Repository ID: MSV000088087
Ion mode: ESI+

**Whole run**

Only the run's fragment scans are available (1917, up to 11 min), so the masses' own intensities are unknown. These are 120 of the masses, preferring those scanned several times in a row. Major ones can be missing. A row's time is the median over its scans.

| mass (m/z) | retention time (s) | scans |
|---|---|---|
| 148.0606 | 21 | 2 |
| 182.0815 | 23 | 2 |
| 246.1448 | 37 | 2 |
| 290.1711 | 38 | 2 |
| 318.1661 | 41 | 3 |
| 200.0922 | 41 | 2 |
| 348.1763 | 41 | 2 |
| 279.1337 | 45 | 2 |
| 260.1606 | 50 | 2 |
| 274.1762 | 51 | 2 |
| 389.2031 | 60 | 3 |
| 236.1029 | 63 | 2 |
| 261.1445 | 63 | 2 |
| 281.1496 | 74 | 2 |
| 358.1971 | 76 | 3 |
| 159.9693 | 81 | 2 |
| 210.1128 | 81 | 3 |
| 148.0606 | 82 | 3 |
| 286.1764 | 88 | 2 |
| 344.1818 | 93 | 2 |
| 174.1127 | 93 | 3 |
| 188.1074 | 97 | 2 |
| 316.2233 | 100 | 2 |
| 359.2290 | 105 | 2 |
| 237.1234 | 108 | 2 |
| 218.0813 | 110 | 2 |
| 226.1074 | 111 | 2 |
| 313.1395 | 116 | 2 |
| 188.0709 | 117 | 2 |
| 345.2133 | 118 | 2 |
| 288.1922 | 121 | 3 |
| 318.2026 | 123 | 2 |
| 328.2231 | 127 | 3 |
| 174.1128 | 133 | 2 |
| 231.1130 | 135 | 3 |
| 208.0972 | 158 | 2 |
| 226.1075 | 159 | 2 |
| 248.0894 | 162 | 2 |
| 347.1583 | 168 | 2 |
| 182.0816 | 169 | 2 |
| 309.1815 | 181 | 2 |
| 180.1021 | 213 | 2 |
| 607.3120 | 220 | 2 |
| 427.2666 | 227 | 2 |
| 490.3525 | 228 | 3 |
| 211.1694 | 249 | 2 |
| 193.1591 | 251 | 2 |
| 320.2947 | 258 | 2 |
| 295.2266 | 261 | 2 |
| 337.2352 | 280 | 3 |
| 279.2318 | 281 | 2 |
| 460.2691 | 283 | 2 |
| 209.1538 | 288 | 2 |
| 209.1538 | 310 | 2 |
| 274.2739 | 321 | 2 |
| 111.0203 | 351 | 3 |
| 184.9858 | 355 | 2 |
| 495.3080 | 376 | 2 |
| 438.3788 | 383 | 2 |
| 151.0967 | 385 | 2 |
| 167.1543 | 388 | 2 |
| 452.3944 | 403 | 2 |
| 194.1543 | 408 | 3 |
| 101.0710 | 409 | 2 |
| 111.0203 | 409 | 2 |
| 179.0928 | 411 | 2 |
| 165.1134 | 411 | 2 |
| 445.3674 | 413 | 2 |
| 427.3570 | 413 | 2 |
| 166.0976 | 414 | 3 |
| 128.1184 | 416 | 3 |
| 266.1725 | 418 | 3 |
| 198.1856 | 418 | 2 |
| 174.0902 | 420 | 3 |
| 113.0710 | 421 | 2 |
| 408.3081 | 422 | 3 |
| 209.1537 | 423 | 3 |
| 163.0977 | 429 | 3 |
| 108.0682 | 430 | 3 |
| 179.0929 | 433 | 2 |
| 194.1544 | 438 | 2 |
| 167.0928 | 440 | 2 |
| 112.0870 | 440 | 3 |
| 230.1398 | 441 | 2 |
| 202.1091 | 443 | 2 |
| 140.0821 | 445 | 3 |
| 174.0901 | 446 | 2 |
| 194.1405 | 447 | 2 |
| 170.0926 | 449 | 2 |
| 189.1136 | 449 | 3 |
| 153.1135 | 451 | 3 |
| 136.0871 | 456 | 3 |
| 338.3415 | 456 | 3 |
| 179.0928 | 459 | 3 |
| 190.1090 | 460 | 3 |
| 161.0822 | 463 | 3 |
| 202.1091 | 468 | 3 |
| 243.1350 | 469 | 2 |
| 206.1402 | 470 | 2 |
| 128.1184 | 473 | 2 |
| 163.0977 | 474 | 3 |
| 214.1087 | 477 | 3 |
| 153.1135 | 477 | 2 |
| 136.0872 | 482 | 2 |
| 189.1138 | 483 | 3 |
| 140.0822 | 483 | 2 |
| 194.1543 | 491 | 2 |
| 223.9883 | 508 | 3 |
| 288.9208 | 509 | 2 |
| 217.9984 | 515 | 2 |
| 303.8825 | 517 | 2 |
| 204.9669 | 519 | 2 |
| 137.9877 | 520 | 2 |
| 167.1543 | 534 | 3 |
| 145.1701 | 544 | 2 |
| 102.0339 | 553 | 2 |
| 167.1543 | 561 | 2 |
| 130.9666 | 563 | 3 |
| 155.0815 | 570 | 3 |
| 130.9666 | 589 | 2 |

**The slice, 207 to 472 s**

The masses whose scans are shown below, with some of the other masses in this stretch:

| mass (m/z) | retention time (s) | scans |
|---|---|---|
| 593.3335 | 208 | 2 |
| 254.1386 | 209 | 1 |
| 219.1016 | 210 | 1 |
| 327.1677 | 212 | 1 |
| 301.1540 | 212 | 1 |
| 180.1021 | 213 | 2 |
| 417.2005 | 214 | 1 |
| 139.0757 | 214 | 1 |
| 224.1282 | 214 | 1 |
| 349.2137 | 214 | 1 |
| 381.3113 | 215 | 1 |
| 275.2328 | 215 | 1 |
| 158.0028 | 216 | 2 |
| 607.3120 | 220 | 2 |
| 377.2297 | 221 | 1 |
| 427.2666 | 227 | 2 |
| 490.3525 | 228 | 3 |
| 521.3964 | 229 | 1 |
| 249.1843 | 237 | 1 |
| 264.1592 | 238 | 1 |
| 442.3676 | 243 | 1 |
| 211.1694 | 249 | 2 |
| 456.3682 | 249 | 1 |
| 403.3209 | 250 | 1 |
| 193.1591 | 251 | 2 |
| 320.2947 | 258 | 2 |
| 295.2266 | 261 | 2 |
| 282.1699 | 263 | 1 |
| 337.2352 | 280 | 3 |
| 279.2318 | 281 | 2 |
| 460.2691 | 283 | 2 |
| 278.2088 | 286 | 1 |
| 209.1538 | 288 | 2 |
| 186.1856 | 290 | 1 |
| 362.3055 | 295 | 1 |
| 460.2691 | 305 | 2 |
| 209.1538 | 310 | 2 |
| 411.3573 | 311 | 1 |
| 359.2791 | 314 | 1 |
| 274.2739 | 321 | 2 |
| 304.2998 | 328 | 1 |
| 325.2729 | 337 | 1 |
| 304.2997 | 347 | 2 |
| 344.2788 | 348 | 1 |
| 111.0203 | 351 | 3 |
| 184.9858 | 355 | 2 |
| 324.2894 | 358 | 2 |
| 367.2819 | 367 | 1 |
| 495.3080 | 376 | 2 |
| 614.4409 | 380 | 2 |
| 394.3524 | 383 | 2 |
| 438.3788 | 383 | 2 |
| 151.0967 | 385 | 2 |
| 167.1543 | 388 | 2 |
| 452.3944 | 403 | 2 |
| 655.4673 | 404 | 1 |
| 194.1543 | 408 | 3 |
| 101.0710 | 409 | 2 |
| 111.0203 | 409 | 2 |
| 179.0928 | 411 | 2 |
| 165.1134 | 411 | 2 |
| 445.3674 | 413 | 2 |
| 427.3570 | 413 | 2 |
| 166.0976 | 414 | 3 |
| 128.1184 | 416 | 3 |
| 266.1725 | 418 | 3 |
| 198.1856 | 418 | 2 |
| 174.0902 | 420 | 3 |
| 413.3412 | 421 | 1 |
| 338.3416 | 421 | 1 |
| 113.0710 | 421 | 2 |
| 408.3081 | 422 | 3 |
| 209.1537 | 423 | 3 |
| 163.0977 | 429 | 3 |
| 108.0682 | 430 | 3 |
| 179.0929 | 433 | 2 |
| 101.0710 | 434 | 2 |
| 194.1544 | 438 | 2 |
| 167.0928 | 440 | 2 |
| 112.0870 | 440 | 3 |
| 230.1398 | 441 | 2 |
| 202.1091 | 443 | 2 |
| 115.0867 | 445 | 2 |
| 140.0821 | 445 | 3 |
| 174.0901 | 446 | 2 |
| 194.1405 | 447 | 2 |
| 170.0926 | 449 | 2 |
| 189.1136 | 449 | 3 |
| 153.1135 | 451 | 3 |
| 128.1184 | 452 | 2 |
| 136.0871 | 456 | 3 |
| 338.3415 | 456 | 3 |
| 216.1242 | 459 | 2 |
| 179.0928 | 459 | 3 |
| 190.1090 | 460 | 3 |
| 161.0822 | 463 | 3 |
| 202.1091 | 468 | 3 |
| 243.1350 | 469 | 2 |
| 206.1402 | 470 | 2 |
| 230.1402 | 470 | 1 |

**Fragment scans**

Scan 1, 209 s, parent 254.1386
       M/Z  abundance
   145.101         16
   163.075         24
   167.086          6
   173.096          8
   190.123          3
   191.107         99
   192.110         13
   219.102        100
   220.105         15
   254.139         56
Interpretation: The ion is C13H20NO4+.
Fragment ions: 254.139 precursor | 219.102 C13H15O3+ (H2O + NH3 lost) | 191.107 C12H15O2+ (CH5NO2 lost) | 173.096 C12H13O+ | 163.075 C10H11O2+ (C3H9NO2 lost) | 145.101 C11H13+

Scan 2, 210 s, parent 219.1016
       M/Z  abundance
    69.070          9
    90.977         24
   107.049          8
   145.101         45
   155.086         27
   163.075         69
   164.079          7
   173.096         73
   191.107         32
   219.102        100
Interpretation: The ion is C13H15O3+.
Fragment ions: 219.102 precursor | 191.107 C12H15O2+ (CO lost) | 173.096 C12H13O+ (CH2O2 lost) | 163.075 C10H11O2+ (C3H4O lost) | 155.086 C12H11+ (CH2O2 + H2O lost) | 145.101 C11H13+ (C2H2O3 lost) | 107.049 C7H7O+ | 69.070 C5H9+

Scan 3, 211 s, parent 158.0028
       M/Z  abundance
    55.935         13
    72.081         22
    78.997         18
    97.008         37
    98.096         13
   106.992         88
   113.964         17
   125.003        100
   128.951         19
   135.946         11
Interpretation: Unknown.

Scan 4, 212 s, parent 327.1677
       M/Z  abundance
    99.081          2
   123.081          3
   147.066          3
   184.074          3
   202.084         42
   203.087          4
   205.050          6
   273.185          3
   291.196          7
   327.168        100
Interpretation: Best ion formula, uncertain: C17H24N2NaO3+. Another ion of the same compound would help confirm this.
Fragment ions: 327.168 precursor | 202.084 C10H13NNaO2+ | 123.081 C8H11O+ | 99.081 C6H11O+

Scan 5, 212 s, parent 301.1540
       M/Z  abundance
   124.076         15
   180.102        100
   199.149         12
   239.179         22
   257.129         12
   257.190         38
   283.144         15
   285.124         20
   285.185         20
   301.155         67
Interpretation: Best ion formula, uncertain: C17H21N2O3+. This scan alone may not settle the call.
Fragment ions: 301.155 precursor | 285.124 C16H17N2O3+ (CH4 lost) | 283.144 C17H19N2O2+ (H2O lost) | 257.129 C15H17N2O2+ (C2H4O lost) | 199.149 C15H19+ | 180.102 C10H14NO2+ | 124.076 C7H10NO+
Chance of each structure for C17H20N2O3 [M+H]+: 0.06 COc1cc2c(cc1OC)C1=CC(=O)N3CCCC3N1CC2 | 0.04 2-(3,4-dimethoxyanilino)-N-phenylpropanamide, COc1ccc(NC(C)C(=O)Nc2ccccc2)cc1OC | 0.03 C=CC1=C(C)C(=O)NC1=Cc1[nH]c(C)c(CCC(=O)O)c1C | 0.87 none of these

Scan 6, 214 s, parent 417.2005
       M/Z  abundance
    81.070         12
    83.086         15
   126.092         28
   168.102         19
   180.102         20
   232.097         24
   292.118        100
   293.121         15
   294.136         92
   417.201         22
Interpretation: Fragments with one fitting formula: 168.102 C9H14NO2+, 126.092 C7H12NO+, 83.086 C6H11+, 81.070 C6H9+.

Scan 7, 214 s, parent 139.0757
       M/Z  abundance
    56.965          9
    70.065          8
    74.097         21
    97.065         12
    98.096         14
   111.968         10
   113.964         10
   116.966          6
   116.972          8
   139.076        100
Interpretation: Mass differences fit C2H2O to 97.065. Fragments with one fitting formula: 97.065 C6H9O+, 74.097 C4H12N+, 70.065 C4H8N+. Possible markers: 70.065 (proline immonium).

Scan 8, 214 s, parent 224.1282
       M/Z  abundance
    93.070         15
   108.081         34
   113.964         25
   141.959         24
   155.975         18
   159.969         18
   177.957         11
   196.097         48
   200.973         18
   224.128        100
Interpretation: Best ion formula, uncertain: C12H18NO3+.

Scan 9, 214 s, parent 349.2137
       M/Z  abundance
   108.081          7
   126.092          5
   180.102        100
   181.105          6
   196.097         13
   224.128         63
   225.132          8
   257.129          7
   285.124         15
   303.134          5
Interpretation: Fragments with one fitting formula: 126.092 C7H12NO+, 108.081 C7H10N+.

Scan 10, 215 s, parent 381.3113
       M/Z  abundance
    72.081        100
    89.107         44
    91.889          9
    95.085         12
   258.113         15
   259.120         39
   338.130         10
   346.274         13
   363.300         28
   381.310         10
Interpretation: Likely formula C22H40N2O3 ([M+H]+, ion C22H41N2O3+).
Fragment ions: 381.310 precursor | 363.300 C22H39N2O2+ (H2O lost) | 346.274 C22H36NO2+ (H2O + NH3 lost) | 95.085 C7H11+ | 89.107 C4H13N2+ | 72.081 C4H10N+

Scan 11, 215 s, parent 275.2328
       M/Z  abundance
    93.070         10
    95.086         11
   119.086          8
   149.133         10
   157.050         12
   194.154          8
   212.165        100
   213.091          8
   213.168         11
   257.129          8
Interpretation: Best ion formula, uncertain: C14H31N2O3+. This scan alone may not settle the call.
Fragment ions: 212.165 C12H22NO2+ | 194.154 C12H20NO+ | 149.133 C11H17+ | 119.086 C9H11+ | 95.086 C7H11+ | 93.070 C7H9+

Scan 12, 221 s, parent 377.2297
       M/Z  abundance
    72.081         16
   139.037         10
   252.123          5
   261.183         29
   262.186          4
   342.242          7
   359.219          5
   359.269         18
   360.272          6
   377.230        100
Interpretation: Likely formula C20H34O5 ([M+Na]+, ion C20H34NaO5+). Likely class: Fatty Acyls.
Fragment ions: 377.230 precursor | 359.219 C20H32NaO4+ (H2O lost) | 261.183 C15H26NaO2+ | 139.037 C5H8NaO3+

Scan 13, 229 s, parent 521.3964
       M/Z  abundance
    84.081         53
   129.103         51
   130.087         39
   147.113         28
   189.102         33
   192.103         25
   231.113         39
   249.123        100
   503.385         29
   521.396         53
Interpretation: Likely formula C30H52N2O5 ([M+H]+, ion C30H53N2O5+). This scan alone may not settle the call.
Fragment ions: 521.396 precursor | 503.385 C30H51N2O4+ (H2O lost) | 249.123 C13H17N2O3+ | 231.113 C13H15N2O2+ | 192.103 C11H14NO2+ | 189.102 C11H13N2O+ | 147.113 C6H15N2O2+ | 130.087 C6H12NO2+ | 129.103 C6H13N2O+ | 84.081 C5H10N+

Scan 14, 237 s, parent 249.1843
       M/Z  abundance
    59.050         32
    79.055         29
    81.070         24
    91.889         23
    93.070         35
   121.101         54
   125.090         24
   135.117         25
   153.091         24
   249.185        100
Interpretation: Fragments with one fitting formula: 153.091 C9H13O2+, 135.117 C10H15+, 121.101 C9H13+, 93.070 C7H9+, 81.070 C6H9+, 79.055 C6H7+, 59.050 C3H7O+. Formula candidates: C16H25O2+ 0.27.

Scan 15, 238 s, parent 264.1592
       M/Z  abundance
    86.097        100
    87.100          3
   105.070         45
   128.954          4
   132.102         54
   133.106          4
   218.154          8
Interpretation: Likely formula C15H21NO3 ([M+H]+, ion C15H22NO3+). Likely class: Carboxylic acids and derivatives.
Fragment ions: 218.154 C14H20NO+ (CH2O2 lost) | 132.102 C6H14NO2+ | 105.070 C8H9+ | 86.097 C5H12N+

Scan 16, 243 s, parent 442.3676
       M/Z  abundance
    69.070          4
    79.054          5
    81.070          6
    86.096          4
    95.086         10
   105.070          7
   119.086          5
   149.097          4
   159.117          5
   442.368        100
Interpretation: Formula only (level 4): C29H47NO2, [M+H]+.
Fragment ions: 442.368 precursor | 159.117 C12H15+ | 149.097 C10H13O+ | 119.086 C9H11+ | 105.070 C8H9+ | 95.086 C7H11+ | 86.096 C5H12N+ | 81.070 C6H9+ | 79.054 C6H7+ | 69.070 C5H9+

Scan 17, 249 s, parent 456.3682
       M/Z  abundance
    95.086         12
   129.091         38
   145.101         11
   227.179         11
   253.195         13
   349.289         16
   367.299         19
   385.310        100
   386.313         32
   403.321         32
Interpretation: Tentatively CC(O)C(O)CCC(C)C1CCC2C3C(O)CC4CC(O)CCC4(C)C3CC(O)C12C or a related isomer (C26H46O5, [M+NH4]+).
Fragment ions: 403.321 C26H43O3+ (2 H2O + NH3 lost) | 385.310 C26H41O2+ | 367.299 C26H39O+ | 227.179 C17H23+ | 145.101 C11H13+ | 129.091 C7H13O2+ | 95.086 C7H11+
Chance of each structure for C26H46O5 [M+NH4]+: 0.22 CC(O)C(O)CCC(C)C1CCC2C3C(O)CC4CC(O)CCC4(C)C3CC(O)C12C | 0.13 CC(CCC(O)CCO)C1CCC2C3C(O)CC4CC(O)CCC4(C)C3CC(O)C12C | 0.65 none of these

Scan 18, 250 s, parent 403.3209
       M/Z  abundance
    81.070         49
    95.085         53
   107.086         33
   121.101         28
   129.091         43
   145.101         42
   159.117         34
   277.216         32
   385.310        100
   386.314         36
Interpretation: Elutes with scan 17, and together they fit one molecule, C26H46O5, as [M+NH4]+ there and [M+H-2H2O]+ here. That would make the ion C26H43O3+.
Fragment ions: 385.310 C26H41O2+ (H2O lost) | 277.216 C18H29O2+ | 159.117 C12H15+ | 145.101 C11H13+ | 129.091 C7H13O2+ | 121.101 C9H13+ | 107.086 C8H11+ | 95.085 C7H11+ | 81.070 C6H9+

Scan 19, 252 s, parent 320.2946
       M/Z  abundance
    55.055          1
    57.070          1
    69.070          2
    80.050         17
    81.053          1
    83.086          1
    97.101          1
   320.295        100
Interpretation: Likely formula C21H38NO ([M]+, ion C21H38NO+).
Fragment ions: 320.295 precursor | 97.101 C7H13+ | 83.086 C6H11+ | 80.050 C5H6N+ | 69.070 C5H9+ | 55.055 C4H7+
Chance of each structure for C21H38NO [M]+: 0.16 16-pyridin-1-ium-1-ylhexadecan-1-ol, OCCCCCCCCCCCCCCCC[n+]1ccccc1 | 0.84 none of these

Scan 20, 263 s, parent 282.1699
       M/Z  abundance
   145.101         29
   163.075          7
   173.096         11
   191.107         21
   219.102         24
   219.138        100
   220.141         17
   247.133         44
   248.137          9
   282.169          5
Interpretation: Likely formula C15H20O4 ([M+NH4]+, ion C15H24NO4+).
Fragment ions: 282.169 precursor | 247.133 C15H19O3+ (H2O + NH3 lost) | 219.138 C14H19O2+ (CH5NO2 lost) | 219.102 C13H15O3+ | 191.107 C12H15O2+ (C3H9NO2 lost) | 173.096 C12H13O+ | 163.075 C10H11O2+ | 145.101 C11H13+
Chance of each structure for C15H20O4 [M+NH4]+: 0.23 2-[4-(3-ethoxy-2-methyl-3-oxopropyl)phenyl]propanoic acid, CCOC(=O)C(C)Cc1ccc(C(C)C(=O)O)cc1 | 0.77 none of these

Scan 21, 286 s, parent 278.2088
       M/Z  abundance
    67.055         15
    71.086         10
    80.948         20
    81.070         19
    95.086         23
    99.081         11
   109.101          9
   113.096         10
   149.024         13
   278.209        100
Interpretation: The ion is C15H29NNaO2+. Another ion of the same compound would help confirm this.
Fragment ions: 278.209 precursor | 113.096 C7H13O+ | 109.101 C8H13+ | 99.081 C6H11O+ | 95.086 C7H11+ | 81.070 C6H9+ | 71.086 C5H11+ | 67.055 C5H7+

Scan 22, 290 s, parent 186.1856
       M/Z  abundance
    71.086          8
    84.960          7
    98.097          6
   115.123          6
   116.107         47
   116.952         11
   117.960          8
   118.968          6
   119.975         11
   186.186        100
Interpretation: Likely formula C11H23NO ([M+H]+, ion C11H24NO+).
Fragment ions: 186.186 precursor | 116.107 C6H14NO+ (C5H10 lost) | 98.097 C6H12N+ (C5H12O lost) | 71.086 C5H11+
Chance of each structure for C11H23NO [M+H]+: 0.06 N-isopentyl-4-methylpentanamide, CC(C)CCNC(=O)CCC(C)C | 0.06 CCC(C)CNC(=O)C(C)C(C)C (in silico) | 0.88 none of these

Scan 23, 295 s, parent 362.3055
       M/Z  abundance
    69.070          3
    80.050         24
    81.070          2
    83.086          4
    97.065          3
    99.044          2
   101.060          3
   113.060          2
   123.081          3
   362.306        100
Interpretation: The ion is C23H40NO2+.
Fragment ions: 362.306 precursor | 123.081 C8H11O+ | 113.060 C6H9O2+ | 101.060 C5H9O2+ | 99.044 C5H7O2+ | 97.065 C6H9O+ | 83.086 C6H11+ | 81.070 C6H9+ | 80.050 C5H6N+ | 69.070 C5H9+

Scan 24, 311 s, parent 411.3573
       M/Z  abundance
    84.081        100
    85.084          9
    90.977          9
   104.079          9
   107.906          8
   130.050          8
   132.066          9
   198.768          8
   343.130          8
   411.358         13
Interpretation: Likely formula C24H46N2O3 ([M+H]+, ion C24H47N2O3+). This scan alone may not settle the call.
Fragment ions: 411.358 precursor | 132.066 C5H10NO3+ | 130.050 C5H8NO3+ | 84.081 C5H10N+

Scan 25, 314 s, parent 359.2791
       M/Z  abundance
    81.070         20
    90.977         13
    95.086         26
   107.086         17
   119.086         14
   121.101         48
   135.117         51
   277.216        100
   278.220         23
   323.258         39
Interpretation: Likely formula C20H38O5 ([M+H]+, ion C20H39O5+). Likely class: Fatty Acyls.
Fragment ions: 323.258 C20H35O3+ (2 H2O lost) | 277.216 C18H29O2+ | 135.117 C10H15+ | 121.101 C9H13+ | 119.086 C9H11+ | 107.086 C8H11+ | 95.086 C7H11+ | 81.070 C6H9+

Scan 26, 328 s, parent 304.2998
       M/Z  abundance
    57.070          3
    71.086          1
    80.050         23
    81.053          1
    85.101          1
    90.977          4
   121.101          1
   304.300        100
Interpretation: [M]+ of C21H38N: Cetylpyridinium, CCCCCCCCCCCCCCCC[n+]1ccccc1, or an isomer much like it.
Fragment ions: 304.300 precursor | 85.101 C6H13+ | 80.050 C5H6N+ | 71.086 C5H11+ | 57.070 C4H9+

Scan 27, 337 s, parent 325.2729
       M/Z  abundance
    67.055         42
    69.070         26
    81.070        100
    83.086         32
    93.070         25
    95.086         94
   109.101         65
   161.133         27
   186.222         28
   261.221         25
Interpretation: Best ion formula, uncertain: C20H37O3+.
Fragment ions: 261.221 C18H29O+ | 161.133 C12H17+ | 109.101 C8H13+ | 95.086 C7H11+ | 93.070 C7H9+ | 83.086 C6H11+ | 81.070 C6H9+ | 69.070 C5H9+ | 67.055 C5H7+

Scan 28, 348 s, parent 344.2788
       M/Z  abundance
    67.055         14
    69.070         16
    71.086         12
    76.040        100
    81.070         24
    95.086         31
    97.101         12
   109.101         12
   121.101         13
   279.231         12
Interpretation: The ion is C19H38NO4+.
Fragment ions: 279.231 C18H31O2+ | 121.101 C9H13+ | 109.101 C8H13+ | 97.101 C7H13+ | 95.086 C7H11+ | 81.070 C6H9+ | 76.040 C2H6NO2+ | 71.086 C5H11+ | 69.070 C5H9+ | 67.055 C5H7+

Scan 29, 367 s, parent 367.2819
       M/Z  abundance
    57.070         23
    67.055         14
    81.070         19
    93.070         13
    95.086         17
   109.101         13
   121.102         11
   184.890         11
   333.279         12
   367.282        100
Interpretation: Likely formula C20H40O4 ([M+Na]+, ion C20H40NaO4+). Another ion of the same compound would help confirm this.
Fragment ions: 367.282 precursor | 121.102 C9H13+ | 109.101 C8H13+ | 95.086 C7H11+ | 93.070 C7H9+ | 81.070 C6H9+ | 67.055 C5H7+ | 57.070 C4H9+

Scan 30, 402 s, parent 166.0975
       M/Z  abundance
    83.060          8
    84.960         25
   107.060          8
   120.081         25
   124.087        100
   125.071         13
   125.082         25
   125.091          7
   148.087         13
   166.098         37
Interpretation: Likely formula C8H11N3O ([M+H]+, ion C8H12N3O+).
Fragment ions: 166.098 precursor | 148.087 C8H10N3+ (H2O lost) | 125.071 C6H9N2O+ (C2H3N lost) | 124.087 C6H10N3+ (C2H2O lost) | 107.060 C6H7N2+ (C2H5NO lost) | 83.060 C4H7N2+ (C4H5NO lost)
Chance of each structure for C8H11N3O [M+H]+: 0.09 N-(2,5-dimethylpyrimidin-4-yl)acetamide, CC(=O)Nc1nc(C)ncc1C (in silico) | 0.04 CC(=O)Nc1cnc(C)nc1C (in silico) | 0.04 CC(=O)Nc1nc(C)cnc1C (in silico) | 0.83 none of these

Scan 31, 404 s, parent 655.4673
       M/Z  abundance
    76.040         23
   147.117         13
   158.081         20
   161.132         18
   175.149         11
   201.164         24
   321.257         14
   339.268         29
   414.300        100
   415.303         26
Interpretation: Likely formula C39H59NO6 ([M+NH4]+, ion C39H63N2O6+). Likely class: Steroids and steroid derivatives.
Fragment ions: 414.300 C26H40NO3+ | 339.268 C24H35O+ | 321.257 C24H33+ | 201.164 C15H21+ | 175.149 C13H19+ | 161.132 C12H17+ | 158.081 C7H12NO3+ | 147.117 C11H15+ | 76.040 C2H6NO2+
Chance of each structure for C39H59NO6 [M+NH4]+: 0.10 CC(C)Cc1ccc(C(C)C(=O)OC2CCC3(C)C(C2)CC(O)C2C3CCC3(C)C(C(C)CCC(=O)NCC(=O)O)CCC23)cc1 (in silico) | 0.04 CC(C)Cc1ccc(C(C)C(=O)OC2CC3CC(O)CCC3(C)C3CCC4(C)C(C(C)CCC(=O)NCC(=O)O)CCC4C23)cc1 (in silico) | 0.86 none of these

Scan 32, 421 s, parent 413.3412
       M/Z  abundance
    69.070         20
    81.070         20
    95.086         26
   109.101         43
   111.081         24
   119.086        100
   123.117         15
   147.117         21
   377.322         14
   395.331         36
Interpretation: The ion is C28H45O2+.
Fragment ions: 395.331 C28H43O+ (H2O lost) | 377.322 C28H41+ (2 H2O lost) | 147.117 C11H15+ | 123.117 C9H15+ | 119.086 C9H11+ | 111.081 C7H11O+ | 109.101 C8H13+ | 95.086 C7H11+ | 81.070 C6H9+ | 69.070 C5H9+

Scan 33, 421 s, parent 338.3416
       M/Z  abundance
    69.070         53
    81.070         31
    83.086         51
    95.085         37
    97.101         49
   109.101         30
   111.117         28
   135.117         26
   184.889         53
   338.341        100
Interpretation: The ion is C22H44NO+.
Fragment ions: 338.341 precursor | 135.117 C10H15+ | 111.117 C8H15+ | 109.101 C8H13+ | 97.101 C7H13+ | 95.085 C7H11+ | 83.086 C6H11+ | 81.070 C6H9+ | 69.070 C5H9+

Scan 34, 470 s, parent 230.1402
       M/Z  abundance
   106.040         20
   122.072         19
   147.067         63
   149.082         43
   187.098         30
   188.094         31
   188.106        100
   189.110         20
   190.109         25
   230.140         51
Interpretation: Best ion formula, uncertain: C12H16N5+. Another ion of the same compound would help confirm this.
Fragment ions: 230.140 precursor | 190.109 C9H12N5+ (C3H4 lost) | 188.106 C10H12N4+• | 188.094 C9H10N5+ (C3H6 lost) | 187.098 C10H11N4+ (C2H5N lost) | 149.082 C7H9N4+ (C5H7N lost) | 147.067 C7H7N4+ (C5H9N lost) | 122.072 C6H8N3+ | 106.040 C5H4N3+

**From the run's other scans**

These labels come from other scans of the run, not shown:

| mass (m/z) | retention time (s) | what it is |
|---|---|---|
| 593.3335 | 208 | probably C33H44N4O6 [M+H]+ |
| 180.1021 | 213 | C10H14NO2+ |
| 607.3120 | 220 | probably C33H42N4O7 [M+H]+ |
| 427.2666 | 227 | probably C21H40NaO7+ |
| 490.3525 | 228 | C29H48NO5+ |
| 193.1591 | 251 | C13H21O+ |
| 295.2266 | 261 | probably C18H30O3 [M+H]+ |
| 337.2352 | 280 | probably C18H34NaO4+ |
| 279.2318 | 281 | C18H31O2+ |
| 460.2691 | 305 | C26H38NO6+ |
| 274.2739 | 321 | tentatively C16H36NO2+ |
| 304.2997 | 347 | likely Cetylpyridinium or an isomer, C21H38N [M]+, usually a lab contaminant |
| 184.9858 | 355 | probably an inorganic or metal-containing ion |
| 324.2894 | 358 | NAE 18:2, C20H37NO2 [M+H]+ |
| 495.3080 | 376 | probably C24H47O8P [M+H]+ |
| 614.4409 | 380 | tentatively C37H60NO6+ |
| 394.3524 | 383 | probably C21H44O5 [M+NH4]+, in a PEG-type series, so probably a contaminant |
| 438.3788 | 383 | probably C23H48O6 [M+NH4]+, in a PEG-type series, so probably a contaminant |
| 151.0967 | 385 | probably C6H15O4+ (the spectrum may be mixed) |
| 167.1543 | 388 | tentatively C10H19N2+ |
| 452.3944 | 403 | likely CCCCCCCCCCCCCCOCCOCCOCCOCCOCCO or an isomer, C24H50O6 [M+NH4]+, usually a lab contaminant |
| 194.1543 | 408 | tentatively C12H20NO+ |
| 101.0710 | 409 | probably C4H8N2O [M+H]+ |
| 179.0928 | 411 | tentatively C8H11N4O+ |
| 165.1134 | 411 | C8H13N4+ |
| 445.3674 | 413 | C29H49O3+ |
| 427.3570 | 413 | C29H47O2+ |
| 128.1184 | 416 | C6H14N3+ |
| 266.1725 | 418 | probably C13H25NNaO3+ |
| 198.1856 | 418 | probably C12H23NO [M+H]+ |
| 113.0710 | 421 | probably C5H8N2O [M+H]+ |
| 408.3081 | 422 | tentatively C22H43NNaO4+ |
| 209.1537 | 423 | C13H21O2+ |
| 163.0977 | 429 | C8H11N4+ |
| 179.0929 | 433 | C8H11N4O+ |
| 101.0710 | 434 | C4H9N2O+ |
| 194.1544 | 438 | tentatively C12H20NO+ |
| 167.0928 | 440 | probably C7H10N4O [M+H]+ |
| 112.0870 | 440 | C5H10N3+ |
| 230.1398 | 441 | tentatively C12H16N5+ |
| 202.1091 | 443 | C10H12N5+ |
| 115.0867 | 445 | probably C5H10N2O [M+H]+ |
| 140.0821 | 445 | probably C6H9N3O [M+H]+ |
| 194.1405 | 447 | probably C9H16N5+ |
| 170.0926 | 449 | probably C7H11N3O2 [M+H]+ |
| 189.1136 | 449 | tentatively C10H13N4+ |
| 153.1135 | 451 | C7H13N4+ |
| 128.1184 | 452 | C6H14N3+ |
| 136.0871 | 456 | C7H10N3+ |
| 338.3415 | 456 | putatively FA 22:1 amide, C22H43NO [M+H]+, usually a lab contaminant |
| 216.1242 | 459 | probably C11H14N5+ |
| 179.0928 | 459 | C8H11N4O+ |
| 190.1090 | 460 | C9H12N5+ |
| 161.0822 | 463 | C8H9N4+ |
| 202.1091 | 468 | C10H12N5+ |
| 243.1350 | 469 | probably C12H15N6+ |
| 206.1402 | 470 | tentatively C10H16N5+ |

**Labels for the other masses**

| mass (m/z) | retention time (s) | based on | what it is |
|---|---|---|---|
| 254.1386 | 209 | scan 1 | C13H20NO4+ |
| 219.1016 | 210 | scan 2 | C13H15O3+ |
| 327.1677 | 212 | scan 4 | tentatively C17H24N2NaO3+ |
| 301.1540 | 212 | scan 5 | tentatively C17H21N2O3+ |
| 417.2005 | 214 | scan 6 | unknown |
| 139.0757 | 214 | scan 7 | unknown |
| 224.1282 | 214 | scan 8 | tentatively C12H18NO3+ |
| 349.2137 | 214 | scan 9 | unknown |
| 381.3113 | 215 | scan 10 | probably C22H40N2O3 [M+H]+ |
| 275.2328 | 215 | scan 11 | tentatively C14H31N2O3+ |
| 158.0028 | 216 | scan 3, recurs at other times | unknown (perhaps background, or a peak's tail) |
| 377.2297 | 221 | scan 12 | probably C20H34O5 [M+Na]+ |
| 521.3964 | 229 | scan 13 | probably C30H52N2O5 [M+H]+ |
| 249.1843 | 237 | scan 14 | unknown |
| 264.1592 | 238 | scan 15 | probably C15H21NO3 [M+H]+ |
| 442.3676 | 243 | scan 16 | probably C29H47NO2 [M+H]+ |
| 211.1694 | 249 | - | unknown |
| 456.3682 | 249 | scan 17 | tentatively CC(O)C(O)CCC(C)C1CCC2C3C(O)CC4CC(O)CCC4(C)C3CC(O)C12C or an isomer, C26H46O5 [M+NH4]+ |
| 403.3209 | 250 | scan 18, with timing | probably [M+H-2H2O]+ of the molecule that gives 456.3682 (C26H46O5) |
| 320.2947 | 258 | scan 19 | probably C21H38NO [M]+ |
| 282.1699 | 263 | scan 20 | probably C15H20O4 [M+NH4]+ |
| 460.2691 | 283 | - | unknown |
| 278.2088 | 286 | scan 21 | probably C15H29NNaO2+ |
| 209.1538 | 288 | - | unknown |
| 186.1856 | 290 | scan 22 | probably C11H23NO [M+H]+ |
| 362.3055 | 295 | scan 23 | C23H40NO2+ |
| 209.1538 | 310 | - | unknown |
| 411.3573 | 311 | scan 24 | probably C24H46N2O3 [M+H]+ |
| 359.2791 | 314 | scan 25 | probably C20H38O5 [M+H]+ |
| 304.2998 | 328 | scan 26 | Cetylpyridinium or an isomer, C21H38N [M]+, usually a lab contaminant |
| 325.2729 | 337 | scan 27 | tentatively C20H37O3+ |
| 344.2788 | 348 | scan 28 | C19H38NO4+ |
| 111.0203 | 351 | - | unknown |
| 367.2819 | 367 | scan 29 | probably C20H40O4 [M+Na]+ |
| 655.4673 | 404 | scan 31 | probably C39H59NO6 [M+NH4]+ |
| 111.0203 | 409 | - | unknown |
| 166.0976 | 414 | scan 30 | probably C8H11N3O [M+H]+ |
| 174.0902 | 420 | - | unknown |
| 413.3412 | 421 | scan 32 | C28H45O2+ |
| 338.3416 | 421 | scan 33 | C22H44NO+ |
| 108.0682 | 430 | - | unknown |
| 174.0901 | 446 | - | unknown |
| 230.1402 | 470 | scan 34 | tentatively C12H16N5+ |

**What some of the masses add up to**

- At 249 s, 2 masses probably come from one molecule, tentatively CC(O)C(O)CCC(C)C1CCC2C3C(O)CC4CC(O)CCC4(C)C3CC(O)C12C or an isomer (C26H46O5): 456.3682 [M+NH4]+ and 403.3209 [M+H-2H2O]+.